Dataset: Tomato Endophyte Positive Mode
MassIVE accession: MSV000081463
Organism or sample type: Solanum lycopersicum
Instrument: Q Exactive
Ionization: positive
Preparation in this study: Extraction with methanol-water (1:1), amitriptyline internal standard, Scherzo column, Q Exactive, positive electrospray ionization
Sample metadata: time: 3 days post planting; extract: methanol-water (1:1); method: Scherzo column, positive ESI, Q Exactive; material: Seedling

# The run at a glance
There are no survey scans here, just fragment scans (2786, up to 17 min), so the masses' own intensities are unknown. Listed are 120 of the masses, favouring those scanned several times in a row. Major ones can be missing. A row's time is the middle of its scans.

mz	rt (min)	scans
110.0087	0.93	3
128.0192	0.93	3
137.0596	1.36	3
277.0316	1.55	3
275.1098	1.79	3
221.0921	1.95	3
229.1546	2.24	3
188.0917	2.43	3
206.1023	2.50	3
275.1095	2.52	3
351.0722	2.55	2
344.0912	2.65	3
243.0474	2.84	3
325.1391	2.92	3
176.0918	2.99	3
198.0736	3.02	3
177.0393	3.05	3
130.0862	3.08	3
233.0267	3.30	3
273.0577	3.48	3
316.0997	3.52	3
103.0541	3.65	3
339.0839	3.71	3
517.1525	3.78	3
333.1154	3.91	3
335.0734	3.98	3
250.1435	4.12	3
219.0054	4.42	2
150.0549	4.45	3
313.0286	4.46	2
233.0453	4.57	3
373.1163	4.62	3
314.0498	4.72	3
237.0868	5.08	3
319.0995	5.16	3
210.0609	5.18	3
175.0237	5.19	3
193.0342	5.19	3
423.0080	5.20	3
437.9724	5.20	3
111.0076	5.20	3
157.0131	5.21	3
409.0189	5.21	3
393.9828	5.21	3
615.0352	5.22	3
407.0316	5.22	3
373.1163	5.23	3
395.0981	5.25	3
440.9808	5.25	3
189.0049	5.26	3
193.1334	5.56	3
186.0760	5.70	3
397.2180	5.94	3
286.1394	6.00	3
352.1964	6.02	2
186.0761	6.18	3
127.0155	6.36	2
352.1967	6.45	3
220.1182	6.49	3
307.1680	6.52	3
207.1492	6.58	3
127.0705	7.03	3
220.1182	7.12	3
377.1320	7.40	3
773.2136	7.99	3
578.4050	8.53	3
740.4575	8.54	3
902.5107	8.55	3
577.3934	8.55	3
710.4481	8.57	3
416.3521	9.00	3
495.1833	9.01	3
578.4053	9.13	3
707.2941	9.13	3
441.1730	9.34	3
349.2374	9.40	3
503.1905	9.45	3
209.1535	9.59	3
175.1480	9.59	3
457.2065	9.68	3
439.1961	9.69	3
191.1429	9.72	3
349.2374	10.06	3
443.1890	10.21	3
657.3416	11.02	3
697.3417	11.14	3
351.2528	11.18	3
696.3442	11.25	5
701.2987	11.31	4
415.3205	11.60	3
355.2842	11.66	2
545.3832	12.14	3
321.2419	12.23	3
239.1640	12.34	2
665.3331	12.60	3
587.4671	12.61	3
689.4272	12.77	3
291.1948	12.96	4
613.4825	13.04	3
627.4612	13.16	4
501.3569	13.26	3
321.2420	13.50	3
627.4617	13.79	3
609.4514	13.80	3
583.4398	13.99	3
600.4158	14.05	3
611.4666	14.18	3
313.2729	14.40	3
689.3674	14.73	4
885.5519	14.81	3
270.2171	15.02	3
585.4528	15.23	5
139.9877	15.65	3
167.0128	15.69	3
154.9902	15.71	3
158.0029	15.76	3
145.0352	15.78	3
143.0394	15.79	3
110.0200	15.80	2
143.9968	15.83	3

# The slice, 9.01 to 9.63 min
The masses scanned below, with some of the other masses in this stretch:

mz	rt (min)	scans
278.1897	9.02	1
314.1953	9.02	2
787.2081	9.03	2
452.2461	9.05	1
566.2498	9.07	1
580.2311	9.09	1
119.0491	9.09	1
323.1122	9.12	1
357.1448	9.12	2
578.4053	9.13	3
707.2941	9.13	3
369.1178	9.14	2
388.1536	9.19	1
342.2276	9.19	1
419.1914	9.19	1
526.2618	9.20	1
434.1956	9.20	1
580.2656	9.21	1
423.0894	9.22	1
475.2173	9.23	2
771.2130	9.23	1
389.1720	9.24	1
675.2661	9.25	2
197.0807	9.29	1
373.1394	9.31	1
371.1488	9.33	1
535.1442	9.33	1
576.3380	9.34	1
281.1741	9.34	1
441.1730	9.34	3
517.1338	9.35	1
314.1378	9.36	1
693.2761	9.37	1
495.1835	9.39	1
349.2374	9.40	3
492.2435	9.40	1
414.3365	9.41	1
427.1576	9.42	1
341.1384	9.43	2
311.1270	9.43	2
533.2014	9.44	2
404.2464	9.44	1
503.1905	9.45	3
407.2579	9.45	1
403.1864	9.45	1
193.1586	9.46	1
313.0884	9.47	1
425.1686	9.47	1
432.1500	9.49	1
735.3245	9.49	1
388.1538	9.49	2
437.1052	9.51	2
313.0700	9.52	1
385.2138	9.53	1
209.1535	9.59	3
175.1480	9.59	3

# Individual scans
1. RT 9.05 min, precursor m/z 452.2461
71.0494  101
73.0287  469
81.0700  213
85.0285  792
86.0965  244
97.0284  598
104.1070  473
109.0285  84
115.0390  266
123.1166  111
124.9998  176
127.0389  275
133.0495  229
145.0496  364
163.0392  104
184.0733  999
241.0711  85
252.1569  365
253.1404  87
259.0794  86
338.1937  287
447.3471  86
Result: By mass alone: 145.0496 C6H9O4+, 133.0495 C5H9O4+, 127.0389 C6H7O3+, 123.1166 C9H15+, 115.0390 C5H7O3+, 109.0285 C6H5O2+, 104.1070 C5H14NO+, 97.0284 C5H5O2+, 86.0965 C5H12N+, 85.0285 C4H5O2+, 81.0700 C6H9+, 73.0287 C3H5O2+, 71.0494 C4H7O+. Ranked ion formulas (unconfirmed): C18H39NNaO10+, score 0.15.

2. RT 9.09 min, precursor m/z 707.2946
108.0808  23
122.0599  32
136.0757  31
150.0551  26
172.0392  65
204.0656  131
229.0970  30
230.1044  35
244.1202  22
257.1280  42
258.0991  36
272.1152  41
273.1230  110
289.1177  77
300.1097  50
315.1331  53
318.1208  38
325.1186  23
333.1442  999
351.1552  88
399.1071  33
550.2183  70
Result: C36H43N4O11+; most likely C36H42N4O11 as [M+H]+. No structure assigned. A better scan would help confirm this.
Peaks: 550.2183 = C29H32N3O8+ (loss of C7H11NO3); 351.1552 = C17H23N2O6+; 333.1442 = C17H21N2O5+; 315.1331 = C17H19N2O4+; 289.1177 = C15H17N2O4+; 273.1230 = C15H17N2O3+; 257.1280 = C15H17N2O2+; 204.0656 = C11H10NO3+; 172.0392 = C10H6NO2+

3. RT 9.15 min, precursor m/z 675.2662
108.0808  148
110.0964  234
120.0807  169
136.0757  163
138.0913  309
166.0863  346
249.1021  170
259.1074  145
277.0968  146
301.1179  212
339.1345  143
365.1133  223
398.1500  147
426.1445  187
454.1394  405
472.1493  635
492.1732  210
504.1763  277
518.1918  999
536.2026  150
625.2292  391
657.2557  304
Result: C35H39N4O10+; most likely C35H38N4O10 as [M+H]+. No structure assigned. Likely class: Tetrapyrroles and derivatives.
Chance of each structure for C35H38N4O10 [M+H]+: C=CC1=C(C)C(Cc2[nH]c(C3c4[nH]c(Cc5[nH]c(C=O)c(C)c5CCO)c(C(=O)O)c4C(=O)C3C(=O)OC)c(CCC(=O)O)c2C)NC1=O (in silico), p=0.05; C=CC1=C(C(=O)O)C(Cc2[nH]c(C3c4[nH]c(Cc5[nH]c(C=O)c(C)c5CCO)c(C)c4C(=O)C3C(=O)OC)c(CCC(=O)O)c2C)NC1=O (in silico), p=0.04; C=CC1=C(C(=O)O)C(CC2=NC(=C3c4[nH]c(Cc5[nH]c(C=O)c(C)c5CCO)c(C)c4C(=O)C3C(=O)OC)C(CCC(=O)O)C2C)NC1=O (in silico), p=0.03; none of these, p=0.88
Peaks: 657.2557 = C35H37N4O9+ (loss of H2O); 625.2292 = C34H33N4O8+; 536.2026 = C28H30N3O8+ (loss of C7H9NO2); 518.1918 = C28H28N3O7+ (loss of C7H11NO3); 504.1763 = C27H26N3O7+ (loss of C8H13NO3); 492.1732 = C23H28N2O10+•; 472.1493 = C26H22N3O6+; 454.1394 = C26H20N3O5+; 426.1445 = C25H20N3O4+; 398.1500 = C24H20N3O3+; 365.1133 = C20H17N2O5+; 339.1345 = C19H19N2O4+; 301.1179 = C16H17N2O4+; 277.0968 = C17H13N2O2+; 259.1074 = C14H15N2O3+; 249.1021 = C16H13N2O+; 166.0863 = C9H12NO2+; 138.0913 = C8H12NO+; 136.0757 = C8H10NO+; 120.0807 = C8H10N+; 110.0964 = C7H12N+; 108.0808 = C7H10N+

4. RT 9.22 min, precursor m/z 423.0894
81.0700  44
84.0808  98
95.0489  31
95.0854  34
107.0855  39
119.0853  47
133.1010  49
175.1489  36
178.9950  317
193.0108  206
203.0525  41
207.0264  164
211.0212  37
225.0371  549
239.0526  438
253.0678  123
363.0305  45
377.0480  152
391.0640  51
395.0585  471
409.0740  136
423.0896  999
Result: Mass differences fit C2H4 to 395.0585, C2H6O to 377.0480. By mass alone: 133.1010 C10H13+, 119.0853 C9H11+, 107.0855 C8H11+, 95.0854 C7H11+, 95.0489 C6H7O+, 84.0808 C5H10N+, 81.0700 C6H9+.

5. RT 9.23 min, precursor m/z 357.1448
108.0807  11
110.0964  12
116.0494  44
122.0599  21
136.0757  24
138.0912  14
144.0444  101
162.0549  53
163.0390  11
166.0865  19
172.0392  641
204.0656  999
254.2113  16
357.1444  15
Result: C19H21N2O5+; most likely C19H20N2O5 as [M+H]+. No structure assigned.
Peaks: 357.1444 = precursor; 204.0656 = C11H10NO3+ (loss of C8H11NO2); 172.0392 = C10H6NO2+ (loss of C9H15NO3); 162.0549 = C9H8NO2+ (loss of C10H13NO3); 144.0444 = C9H6NO+; 116.0494 = C8H6N+

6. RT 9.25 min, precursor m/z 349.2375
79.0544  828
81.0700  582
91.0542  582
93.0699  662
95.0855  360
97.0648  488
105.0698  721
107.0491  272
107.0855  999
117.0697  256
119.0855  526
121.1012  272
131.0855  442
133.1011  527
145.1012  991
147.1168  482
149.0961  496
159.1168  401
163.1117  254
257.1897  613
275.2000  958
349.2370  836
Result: A weak lead: MG 18:4;O, C21H34O5, [M+H-H2O]+.
Peaks: 349.2370 = precursor; 275.2000 = C18H27O2+ (loss of C3H6O2); 257.1897 = C18H25O+ (loss of C3H8O3); 163.1117 = C11H15O+ (loss of C10H18O3); 159.1168 = C12H15+ (loss of C9H18O4); 149.0961 = C10H13O+; 147.1168 = C11H15+; 145.1012 = C11H13+; 133.1011 = C10H13+; 131.0855 = C10H11+; 121.1012 = C9H13+; 119.0855 = C9H11+; 117.0697 = C9H9+; 107.0855 = C8H11+; 107.0491 = C7H7O+; 105.0698 = C8H9+; 97.0648 = C6H9O+; 95.0855 = C7H11+; 93.0699 = C7H9+; 91.0542 = C7H7+; 81.0700 = C6H9+; 79.0544 = C6H7+

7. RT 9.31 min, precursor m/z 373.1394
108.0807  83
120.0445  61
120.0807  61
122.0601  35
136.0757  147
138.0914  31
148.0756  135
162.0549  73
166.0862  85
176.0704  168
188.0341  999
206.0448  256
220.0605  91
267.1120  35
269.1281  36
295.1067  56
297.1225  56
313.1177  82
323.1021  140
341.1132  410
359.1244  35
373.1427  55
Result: C19H21N2O6+; most likely C19H20N2O6 as [M+H]+. No structure assigned.
Peaks: 373.1427 = precursor; 341.1132 = C18H17N2O5+ (loss of CH4O); 323.1021 = C18H15N2O4+; 313.1177 = C17H17N2O4+ (loss of C2H4O2); 297.1225 = C17H17N2O3+ (loss of C2H4O3); 295.1067 = C17H15N2O3+ (loss of C2H6O3); 220.0605 = C11H10NO4+ (loss of C8H11NO2); 206.0448 = C10H8NO4+ (loss of C9H13NO2); 188.0341 = C10H6NO3+ (loss of C9H15NO3); 176.0704 = C10H10NO2+ (loss of C9H11NO4); 166.0862 = C9H12NO2+; 162.0549 = C9H8NO2+; 148.0756 = C9H10NO+; 136.0757 = C8H10NO+; 120.0807 = C8H10N+; 120.0445 = C7H6NO+; 108.0807 = C7H10N+

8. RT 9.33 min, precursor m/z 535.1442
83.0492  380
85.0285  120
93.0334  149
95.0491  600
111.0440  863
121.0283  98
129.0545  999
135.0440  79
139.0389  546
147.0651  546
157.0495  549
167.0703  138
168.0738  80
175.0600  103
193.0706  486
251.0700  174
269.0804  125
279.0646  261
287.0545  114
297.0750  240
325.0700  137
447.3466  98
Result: C25H27O13+; most likely C25H26O13 as [M+H]+. No structure assigned.
Peaks: 325.0700 = C18H13O6+; 297.0750 = C17H13O5+; 287.0545 = C15H11O6+; 279.0646 = C17H11O4+; 269.0804 = C16H13O4+; 251.0700 = C16H11O3+; 193.0706 = C7H13O6+; 175.0600 = C7H11O5+; 167.0703 = C9H11O3+; 157.0495 = C7H9O4+; 147.0651 = C6H11O4+; 139.0389 = C7H7O3+; 135.0440 = C8H7O2+; 129.0545 = C6H9O3+; 121.0283 = C7H5O2+; 111.0440 = C6H7O2+; 95.0491 = C6H7O+; 93.0334 = C6H5O+; 85.0285 = C4H5O2+; 83.0492 = C5H7O+

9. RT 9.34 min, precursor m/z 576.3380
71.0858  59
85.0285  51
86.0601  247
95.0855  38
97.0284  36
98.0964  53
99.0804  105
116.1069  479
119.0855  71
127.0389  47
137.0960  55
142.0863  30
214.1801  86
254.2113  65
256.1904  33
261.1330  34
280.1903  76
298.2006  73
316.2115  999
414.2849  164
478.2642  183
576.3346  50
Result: Ion formula probably C28H50NO11+.
Peaks: 576.3346 = precursor; 478.2642 = C22H40NO10+ (loss of C6H10O); 414.2849 = C22H40NO6+ (loss of C6H10O5); 316.2115 = C16H30NO5+; 298.2006 = C16H28NO4+; 280.1903 = C16H26NO3+; 254.2113 = C15H28NO2+; 214.1801 = C12H24NO2+; 137.0960 = C9H13O+; 127.0389 = C6H7O3+; 119.0855 = C9H11+; 116.1069 = C6H14NO+; 99.0804 = C6H11O+; 98.0964 = C6H12N+; 86.0601 = C4H8NO+; 85.0285 = C4H5O2+; 71.0858 = C5H11+

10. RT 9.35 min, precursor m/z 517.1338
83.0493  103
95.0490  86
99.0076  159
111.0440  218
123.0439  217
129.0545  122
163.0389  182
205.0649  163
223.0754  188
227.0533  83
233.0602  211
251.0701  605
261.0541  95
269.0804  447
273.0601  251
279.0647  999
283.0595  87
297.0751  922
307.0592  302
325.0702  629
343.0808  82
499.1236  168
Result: Elutes with scan 8, and the two masses fit one molecule, C25H26O13, as [M+H]+ there and [M+H-H2O]+ here. Going by this scan only: [M+H]+ of C25H24O12; a weak lead is Isochlorogenic acid A, O=C(C=Cc1ccc(O)c(O)c1)OC1CC(O)(C(=O)O)CC(OC(=O)C=Cc2ccc(O)c(O)c2)C1O or something close to it.
Peaks: 499.1236 = C25H23O11+ (loss of H2O); 343.0808 = C18H15O7+ (loss of C7H10O5); 325.0702 = C18H13O6+ (loss of C7H12O6); 307.0592 = C18H11O5+; 297.0751 = C17H13O5+; 283.0595 = C16H11O5+; 279.0647 = C17H11O4+; 273.0601 = C11H13O8+; 269.0804 = C16H13O4+; 261.0541 = C17H9O3+; 251.0701 = C16H11O3+; 233.0602 = C16H9O2+; 223.0754 = C15H11O2+; 205.0649 = C15H9O+; 163.0389 = C9H7O3+; 129.0545 = C6H9O3+; 123.0439 = C7H7O2+; 111.0440 = C6H7O2+; 99.0076 = C4H3O3+; 95.0490 = C6H7O+; 83.0493 = C5H7O+

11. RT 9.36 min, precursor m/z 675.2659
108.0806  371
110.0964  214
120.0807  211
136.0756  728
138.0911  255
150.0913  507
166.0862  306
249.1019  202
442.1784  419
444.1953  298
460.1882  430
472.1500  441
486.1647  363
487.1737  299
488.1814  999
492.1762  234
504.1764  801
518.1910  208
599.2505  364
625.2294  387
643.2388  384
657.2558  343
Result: C35H39N4O10+; most likely C35H38N4O10 as [M+H]+. No structure assigned. Likely class: Tetrapyrroles and derivatives.
Peaks: 657.2558 = C35H37N4O9+ (loss of H2O); 643.2388 = C34H35N4O9+ (loss of CH4O); 625.2294 = C34H33N4O8+; 599.2505 = C33H35N4O7+ (loss of C2H4O3); 518.1910 = C28H28N3O7+ (loss of C7H11NO3); 504.1764 = C27H26N3O7+ (loss of C8H13NO3); 492.1762 = C26H26N3O7+ (loss of C9H13NO3); 488.1814 = C27H26N3O6+ (loss of C8H13NO4); 486.1647 = C27H24N3O6+ (loss of C8H15NO4); 472.1500 = C26H22N3O6+; 444.1953 = C31H26NO2+; 442.1784 = C28H26O5+•; 249.1019 = C16H13N2O+; 166.0862 = C9H12NO2+; 150.0913 = C9H12NO+; 138.0911 = C8H12NO+; 136.0756 = C8H10NO+; 120.0807 = C8H10N+; 110.0964 = C7H12N+; 108.0806 = C7H10N+

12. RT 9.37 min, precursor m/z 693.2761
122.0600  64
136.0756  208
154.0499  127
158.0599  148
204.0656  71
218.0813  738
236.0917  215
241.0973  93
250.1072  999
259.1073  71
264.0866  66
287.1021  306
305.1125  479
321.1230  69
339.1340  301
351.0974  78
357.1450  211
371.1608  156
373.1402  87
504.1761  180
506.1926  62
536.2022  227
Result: C35H41N4O11+; most likely C35H40N4O11 as [M+H]+. No structure assigned. A better scan would help confirm this.
Peaks: 536.2022 = C28H30N3O8+ (loss of C7H11NO3); 506.1926 = C27H28N3O7+ (loss of C8H13NO4); 504.1761 = C27H26N3O7+ (loss of C8H15NO4); 373.1402 = C19H21N2O6+; 371.1608 = C20H23N2O5+; 357.1450 = C19H21N2O5+; 351.0974 = C19H15N2O5+; 339.1340 = C19H19N2O4+; 321.1230 = C19H17N2O3+; 305.1125 = C15H17N2O5+; 287.1021 = C15H15N2O4+; 264.0866 = C13H14NO5+; 259.1073 = C14H15N2O3+; 250.1072 = C13H16NO4+; 241.0973 = C14H13N2O2+; 236.0917 = C12H14NO4+; 218.0813 = C12H12NO3+; 204.0656 = C11H10NO3+; 158.0599 = C10H8NO+; 154.0499 = C7H8NO3+; 136.0756 = C8H10NO+; 122.0600 = C7H8NO+

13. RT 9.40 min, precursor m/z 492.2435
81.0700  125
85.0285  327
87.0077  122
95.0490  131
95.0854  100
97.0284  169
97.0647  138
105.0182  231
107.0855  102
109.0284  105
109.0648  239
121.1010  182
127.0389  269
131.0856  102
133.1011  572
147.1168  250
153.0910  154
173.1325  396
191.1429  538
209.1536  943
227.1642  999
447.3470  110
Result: C22H38NO11+; most likely C22H34O11 as [M+NH4]+. No structure assigned.
Peaks: 227.1642 = C13H23O3+; 209.1536 = C13H21O2+; 191.1429 = C13H19O+; 173.1325 = C13H17+; 153.0910 = C9H13O2+; 147.1168 = C11H15+; 133.1011 = C10H13+; 131.0856 = C10H11+; 127.0389 = C6H7O3+; 121.1010 = C9H13+; 109.0648 = C7H9O+; 109.0284 = C6H5O2+; 107.0855 = C8H11+; 105.0182 = C3H5O4+; 97.0647 = C6H9O+; 97.0284 = C5H5O2+; 95.0854 = C7H11+; 95.0490 = C6H7O+; 87.0077 = C3H3O3+; 85.0285 = C4H5O2+; 81.0700 = C6H9+

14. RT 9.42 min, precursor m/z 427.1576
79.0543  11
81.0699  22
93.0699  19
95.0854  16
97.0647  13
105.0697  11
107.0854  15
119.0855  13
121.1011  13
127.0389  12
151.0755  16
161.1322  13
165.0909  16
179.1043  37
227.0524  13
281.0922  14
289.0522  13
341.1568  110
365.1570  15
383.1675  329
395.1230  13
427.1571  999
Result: C18H28NaO10+; most likely C18H28O10 as [M+Na]+. No structure assigned.
Peaks: 427.1571 = precursor; 383.1675 = C17H28NaO8+ (loss of CO2); 365.1570 = C17H26NaO7+ (loss of CH2O3); 341.1568 = C15H26NaO7+ (loss of C3H2O3); 179.1043 = C9H16NaO2+; 165.0909 = C10H13O2+; 161.1322 = C12H17+; 151.0755 = C9H11O2+; 121.1011 = C9H13+; 107.0854 = C8H11+; 95.0854 = C7H11+; 93.0699 = C7H9+; 81.0699 = C6H9+

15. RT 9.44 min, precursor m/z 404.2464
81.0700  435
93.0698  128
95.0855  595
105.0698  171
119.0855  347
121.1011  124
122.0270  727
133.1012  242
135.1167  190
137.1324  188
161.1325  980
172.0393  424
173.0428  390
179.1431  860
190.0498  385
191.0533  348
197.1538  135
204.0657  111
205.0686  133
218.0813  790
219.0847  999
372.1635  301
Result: C20H38NO5S+; most likely C20H37NO5S as [M+H]+. No structure assigned.
Peaks: 219.0847 = C13H15OS+; 205.0686 = C12H13OS+; 197.1538 = C12H21O2+; 191.0533 = C11H11OS+; 179.1431 = C12H19O+; 173.0428 = C11H9S+; 161.1325 = C12H17+; 137.1324 = C10H17+; 135.1167 = C10H15+; 133.1012 = C10H13+; 122.0270 = C3H8NO2S+; 121.1011 = C9H13+; 119.0855 = C9H11+; 105.0698 = C8H9+; 95.0855 = C7H11+; 93.0698 = C7H9+; 81.0700 = C6H9+

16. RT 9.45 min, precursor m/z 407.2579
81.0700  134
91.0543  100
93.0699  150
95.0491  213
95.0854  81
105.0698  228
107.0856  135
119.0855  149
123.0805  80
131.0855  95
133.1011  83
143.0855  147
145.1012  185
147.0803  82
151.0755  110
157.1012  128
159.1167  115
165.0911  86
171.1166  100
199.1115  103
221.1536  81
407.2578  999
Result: Ion formula probably C27H35O3+.
Peaks: 407.2578 = precursor; 221.1536 = C14H21O2+ (loss of C13H14O); 199.1115 = C14H15O+; 171.1166 = C13H15+; 165.0911 = C10H13O2+; 159.1167 = C12H15+; 157.1012 = C12H13+; 151.0755 = C9H11O2+; 147.0803 = C10H11O+; 145.1012 = C11H13+; 143.0855 = C11H11+; 133.1011 = C10H13+; 131.0855 = C10H11+; 123.0805 = C8H11O+; 119.0855 = C9H11+; 107.0856 = C8H11+; 105.0698 = C8H9+; 95.0854 = C7H11+; 95.0491 = C6H7O+; 93.0699 = C7H9+; 91.0543 = C7H7+; 81.0700 = C6H9+

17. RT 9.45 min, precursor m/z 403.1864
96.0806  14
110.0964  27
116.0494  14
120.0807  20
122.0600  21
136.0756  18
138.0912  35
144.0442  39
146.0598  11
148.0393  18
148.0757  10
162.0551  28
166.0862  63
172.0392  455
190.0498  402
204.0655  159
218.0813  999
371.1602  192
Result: C21H27N2O6+; most likely C21H26N2O6 as [M+H]+. No structure assigned.
Peaks: 371.1602 = C20H23N2O5+ (loss of CH4O); 218.0813 = C12H12NO3+ (loss of C9H15NO3); 204.0655 = C11H10NO3+ (loss of C10H17NO3); 190.0498 = C10H8NO3+; 172.0392 = C10H6NO2+; 166.0862 = C9H12NO2+

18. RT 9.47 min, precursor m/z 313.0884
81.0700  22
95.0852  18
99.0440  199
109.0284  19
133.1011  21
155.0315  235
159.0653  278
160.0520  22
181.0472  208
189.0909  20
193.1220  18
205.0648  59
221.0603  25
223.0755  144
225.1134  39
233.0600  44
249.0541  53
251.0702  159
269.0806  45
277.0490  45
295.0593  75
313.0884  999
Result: Ion formula probably C12H18NaO8+. A better scan would help confirm this.
Peaks: 313.0884 = precursor; 181.0472 = C7H10NaO4+ (loss of C5H8O4); 159.0653 = C7H11O4+ (loss of C5H7NaO4); 155.0315 = C5H8NaO4+ (loss of C7H10O4); 133.1011 = C10H13+ (loss of C2H5NaO8); 109.0284 = C6H5O2+; 99.0440 = C5H7O2+; 95.0852 = C7H11+; 81.0700 = C6H9+

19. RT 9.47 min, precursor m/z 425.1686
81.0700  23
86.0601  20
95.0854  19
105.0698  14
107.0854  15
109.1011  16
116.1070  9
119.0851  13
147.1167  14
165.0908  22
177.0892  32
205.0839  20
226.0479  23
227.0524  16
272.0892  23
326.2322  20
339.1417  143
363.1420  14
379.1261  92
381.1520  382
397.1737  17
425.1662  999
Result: Comes out with scan 17, and together they fit one molecule, C21H26N2O6, as [M+H]+ there and [M+Na]+ here. From this scan alone: Mass differences fit C2H6O to 379.1261. By mass alone: 86.0601 C4H8NO+, 81.0700 C6H9+.

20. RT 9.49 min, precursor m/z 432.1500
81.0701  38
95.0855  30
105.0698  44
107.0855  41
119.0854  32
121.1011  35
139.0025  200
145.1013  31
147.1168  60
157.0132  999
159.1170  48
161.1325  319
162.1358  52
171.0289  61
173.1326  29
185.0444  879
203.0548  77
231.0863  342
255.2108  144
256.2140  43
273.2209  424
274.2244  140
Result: C18H26NO11+; most likely C18H22O11 as [M+NH4]+. No structure assigned. This ion alone may not settle the call.
Peaks: 231.0863 = C10H15O6+; 203.0548 = C8H11O6+; 185.0444 = C8H9O5+; 171.0289 = C7H7O5+; 161.1325 = C12H17+; 159.1170 = C12H15+; 157.0132 = C6H5O5+; 147.1168 = C11H15+; 107.0855 = C8H11+; 105.0698 = C8H9+

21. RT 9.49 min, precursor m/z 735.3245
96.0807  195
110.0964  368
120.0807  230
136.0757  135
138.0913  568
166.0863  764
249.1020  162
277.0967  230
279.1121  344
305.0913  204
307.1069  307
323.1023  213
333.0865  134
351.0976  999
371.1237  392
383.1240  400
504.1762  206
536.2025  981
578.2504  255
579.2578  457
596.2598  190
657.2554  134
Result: By mass alone: 138.0913 C8H12NO+, 136.0757 C8H10NO+, 120.0807 C8H10N+, 110.0964 C7H12N+, 96.0807 C6H10N+.

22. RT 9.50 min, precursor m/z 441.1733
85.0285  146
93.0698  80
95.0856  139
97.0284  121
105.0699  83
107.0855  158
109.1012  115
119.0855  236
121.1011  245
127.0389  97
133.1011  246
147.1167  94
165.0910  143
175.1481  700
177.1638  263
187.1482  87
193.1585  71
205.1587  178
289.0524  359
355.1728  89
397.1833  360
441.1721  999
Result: C19H30NaO10+; most likely C19H30O10 as [M+Na]+. No structure assigned. A better scan would help confirm this.
Chance of each structure for C19H30O10 [M+Na]+: CC(C)C1=CC(OC2OC(COC(=O)CC(=O)O)C(O)C(O)C2O)C(C)(O)CC1, p=0.11; none of these, p=0.89
Peaks: 441.1721 = precursor; 397.1833 = C18H30NaO8+ (loss of CO2); 355.1728 = C16H28NaO7+ (loss of C3H2O3); 289.0524 = C9H14NaO9+ (loss of C10H16O); 205.1587 = C14H21O+; 193.1585 = C13H21O+; 187.1482 = C14H19+; 177.1638 = C13H21+; 175.1481 = C13H19+; 165.0910 = C10H13O2+; 147.1167 = C11H15+; 133.1011 = C10H13+; 127.0389 = C6H7O3+; 121.1011 = C9H13+; 119.0855 = C9H11+; 109.1012 = C8H13+; 107.0855 = C8H11+; 105.0699 = C8H9+; 97.0284 = C5H5O2+; 95.0856 = C7H11+; 93.0698 = C7H9+; 85.0285 = C4H5O2+

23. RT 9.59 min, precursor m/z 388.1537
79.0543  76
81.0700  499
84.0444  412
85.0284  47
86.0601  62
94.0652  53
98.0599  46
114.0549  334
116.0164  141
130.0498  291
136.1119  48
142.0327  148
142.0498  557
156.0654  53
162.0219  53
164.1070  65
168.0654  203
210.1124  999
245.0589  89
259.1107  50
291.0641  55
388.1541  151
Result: C16H26N3O6S+; most likely C16H25N3O6S as [M+H]+. No structure assigned. Likely class: Carboxylic acids and derivatives.
Peaks: 388.1541 = precursor; 291.0641 = C10H15N2O6S+ (loss of C6H11N); 259.1107 = C11H19N2O3S+ (loss of C5H7NO3); 245.0589 = C9H13N2O4S+ (loss of C7H13NO2); 210.1124 = C11H16NO3+ (loss of C5H10N2O3S); 168.0654 = C8H10NO3+; 164.1070 = C10H14NO+; 162.0219 = C5H8NO3S+; 156.0654 = C7H10NO3+; 142.0498 = C6H8NO3+; 142.0327 = C6H8NOS+; 136.1119 = C9H14N+; 130.0498 = C5H8NO3+; 116.0164 = C4H6NOS+; 114.0549 = C5H8NO2+; 98.0599 = C5H8NO+; 94.0652 = C6H8N+; 86.0601 = C4H8NO+; 85.0284 = C4H5O2+; 84.0444 = C4H6NO+; 81.0700 = C6H9+; 79.0543 = C6H7+

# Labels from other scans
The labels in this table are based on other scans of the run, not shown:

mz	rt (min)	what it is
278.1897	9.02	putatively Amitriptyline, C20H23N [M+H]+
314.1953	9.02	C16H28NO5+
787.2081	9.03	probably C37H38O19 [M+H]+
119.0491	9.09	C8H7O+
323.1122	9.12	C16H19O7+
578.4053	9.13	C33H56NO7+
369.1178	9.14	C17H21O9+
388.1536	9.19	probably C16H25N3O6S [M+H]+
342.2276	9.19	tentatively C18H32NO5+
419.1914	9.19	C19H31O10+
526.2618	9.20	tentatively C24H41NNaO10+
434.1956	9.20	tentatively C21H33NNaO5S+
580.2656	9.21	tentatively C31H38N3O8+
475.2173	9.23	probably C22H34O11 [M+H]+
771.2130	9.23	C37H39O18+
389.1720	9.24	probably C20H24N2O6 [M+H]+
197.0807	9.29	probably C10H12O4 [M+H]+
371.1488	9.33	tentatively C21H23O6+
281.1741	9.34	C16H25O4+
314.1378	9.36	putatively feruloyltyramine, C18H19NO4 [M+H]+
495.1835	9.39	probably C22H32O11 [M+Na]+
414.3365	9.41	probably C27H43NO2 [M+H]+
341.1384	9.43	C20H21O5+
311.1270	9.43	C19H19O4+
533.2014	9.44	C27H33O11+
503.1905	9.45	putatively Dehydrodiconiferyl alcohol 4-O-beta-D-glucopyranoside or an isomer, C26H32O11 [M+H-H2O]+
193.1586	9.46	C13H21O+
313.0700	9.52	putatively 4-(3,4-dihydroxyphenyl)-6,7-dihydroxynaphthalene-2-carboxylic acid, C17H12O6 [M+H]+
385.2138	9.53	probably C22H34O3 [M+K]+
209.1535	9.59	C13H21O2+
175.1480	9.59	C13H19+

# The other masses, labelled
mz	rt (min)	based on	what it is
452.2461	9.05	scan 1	not assigned
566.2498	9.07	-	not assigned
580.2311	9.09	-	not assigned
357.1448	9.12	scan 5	probably C19H20N2O5 [M+H]+
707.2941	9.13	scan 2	probably C36H42N4O11 [M+H]+
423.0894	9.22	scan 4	not assigned
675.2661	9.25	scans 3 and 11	probably C35H38N4O10 [M+H]+
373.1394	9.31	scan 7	probably C19H20N2O6 [M+H]+
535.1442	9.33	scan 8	probably C25H26O13 [M+H]+
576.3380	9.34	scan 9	tentatively C28H50NO11+
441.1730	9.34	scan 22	probably C19H30O10 [M+Na]+
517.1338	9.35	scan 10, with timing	tentatively Isochlorogenic acid A or an isomer, C25H24O12 [M+H]+, though it may just be [M+H-H2O]+ of the molecule that gives 535.1442 (C25H26O13)
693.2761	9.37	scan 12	probably C35H40N4O11 [M+H]+
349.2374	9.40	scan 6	tentatively MG 18:4;O, C21H34O5 [M+H-H2O]+
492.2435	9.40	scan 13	probably C22H34O11 [M+NH4]+
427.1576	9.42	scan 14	probably C18H28O10 [M+Na]+
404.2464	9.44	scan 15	probably C20H37NO5S [M+H]+
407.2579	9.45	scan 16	tentatively C27H35O3+
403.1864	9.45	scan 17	probably C21H26N2O6 [M+H]+
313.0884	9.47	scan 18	tentatively C12H18NaO8+
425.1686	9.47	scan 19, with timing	probably [M+Na]+ of the molecule that gives 403.1864 (C21H26N2O6)
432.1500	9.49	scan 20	probably C18H22O11 [M+NH4]+
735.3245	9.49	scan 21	not assigned
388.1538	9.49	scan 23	probably C16H25N3O6S [M+H]+
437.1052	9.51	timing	probably [M+Na]+ of the molecule that gives 432.1500 (C18H22O11)

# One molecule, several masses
- At 9.45 min, 2 masses probably come from one molecule, C21H26N2O6: 403.1864 [M+H]+ and 425.1686 [M+Na]+.
- At 9.49 min, 2 masses probably come from one molecule, C18H22O11: 432.1500 [M+NH4]+ and 437.1052 [M+Na]+.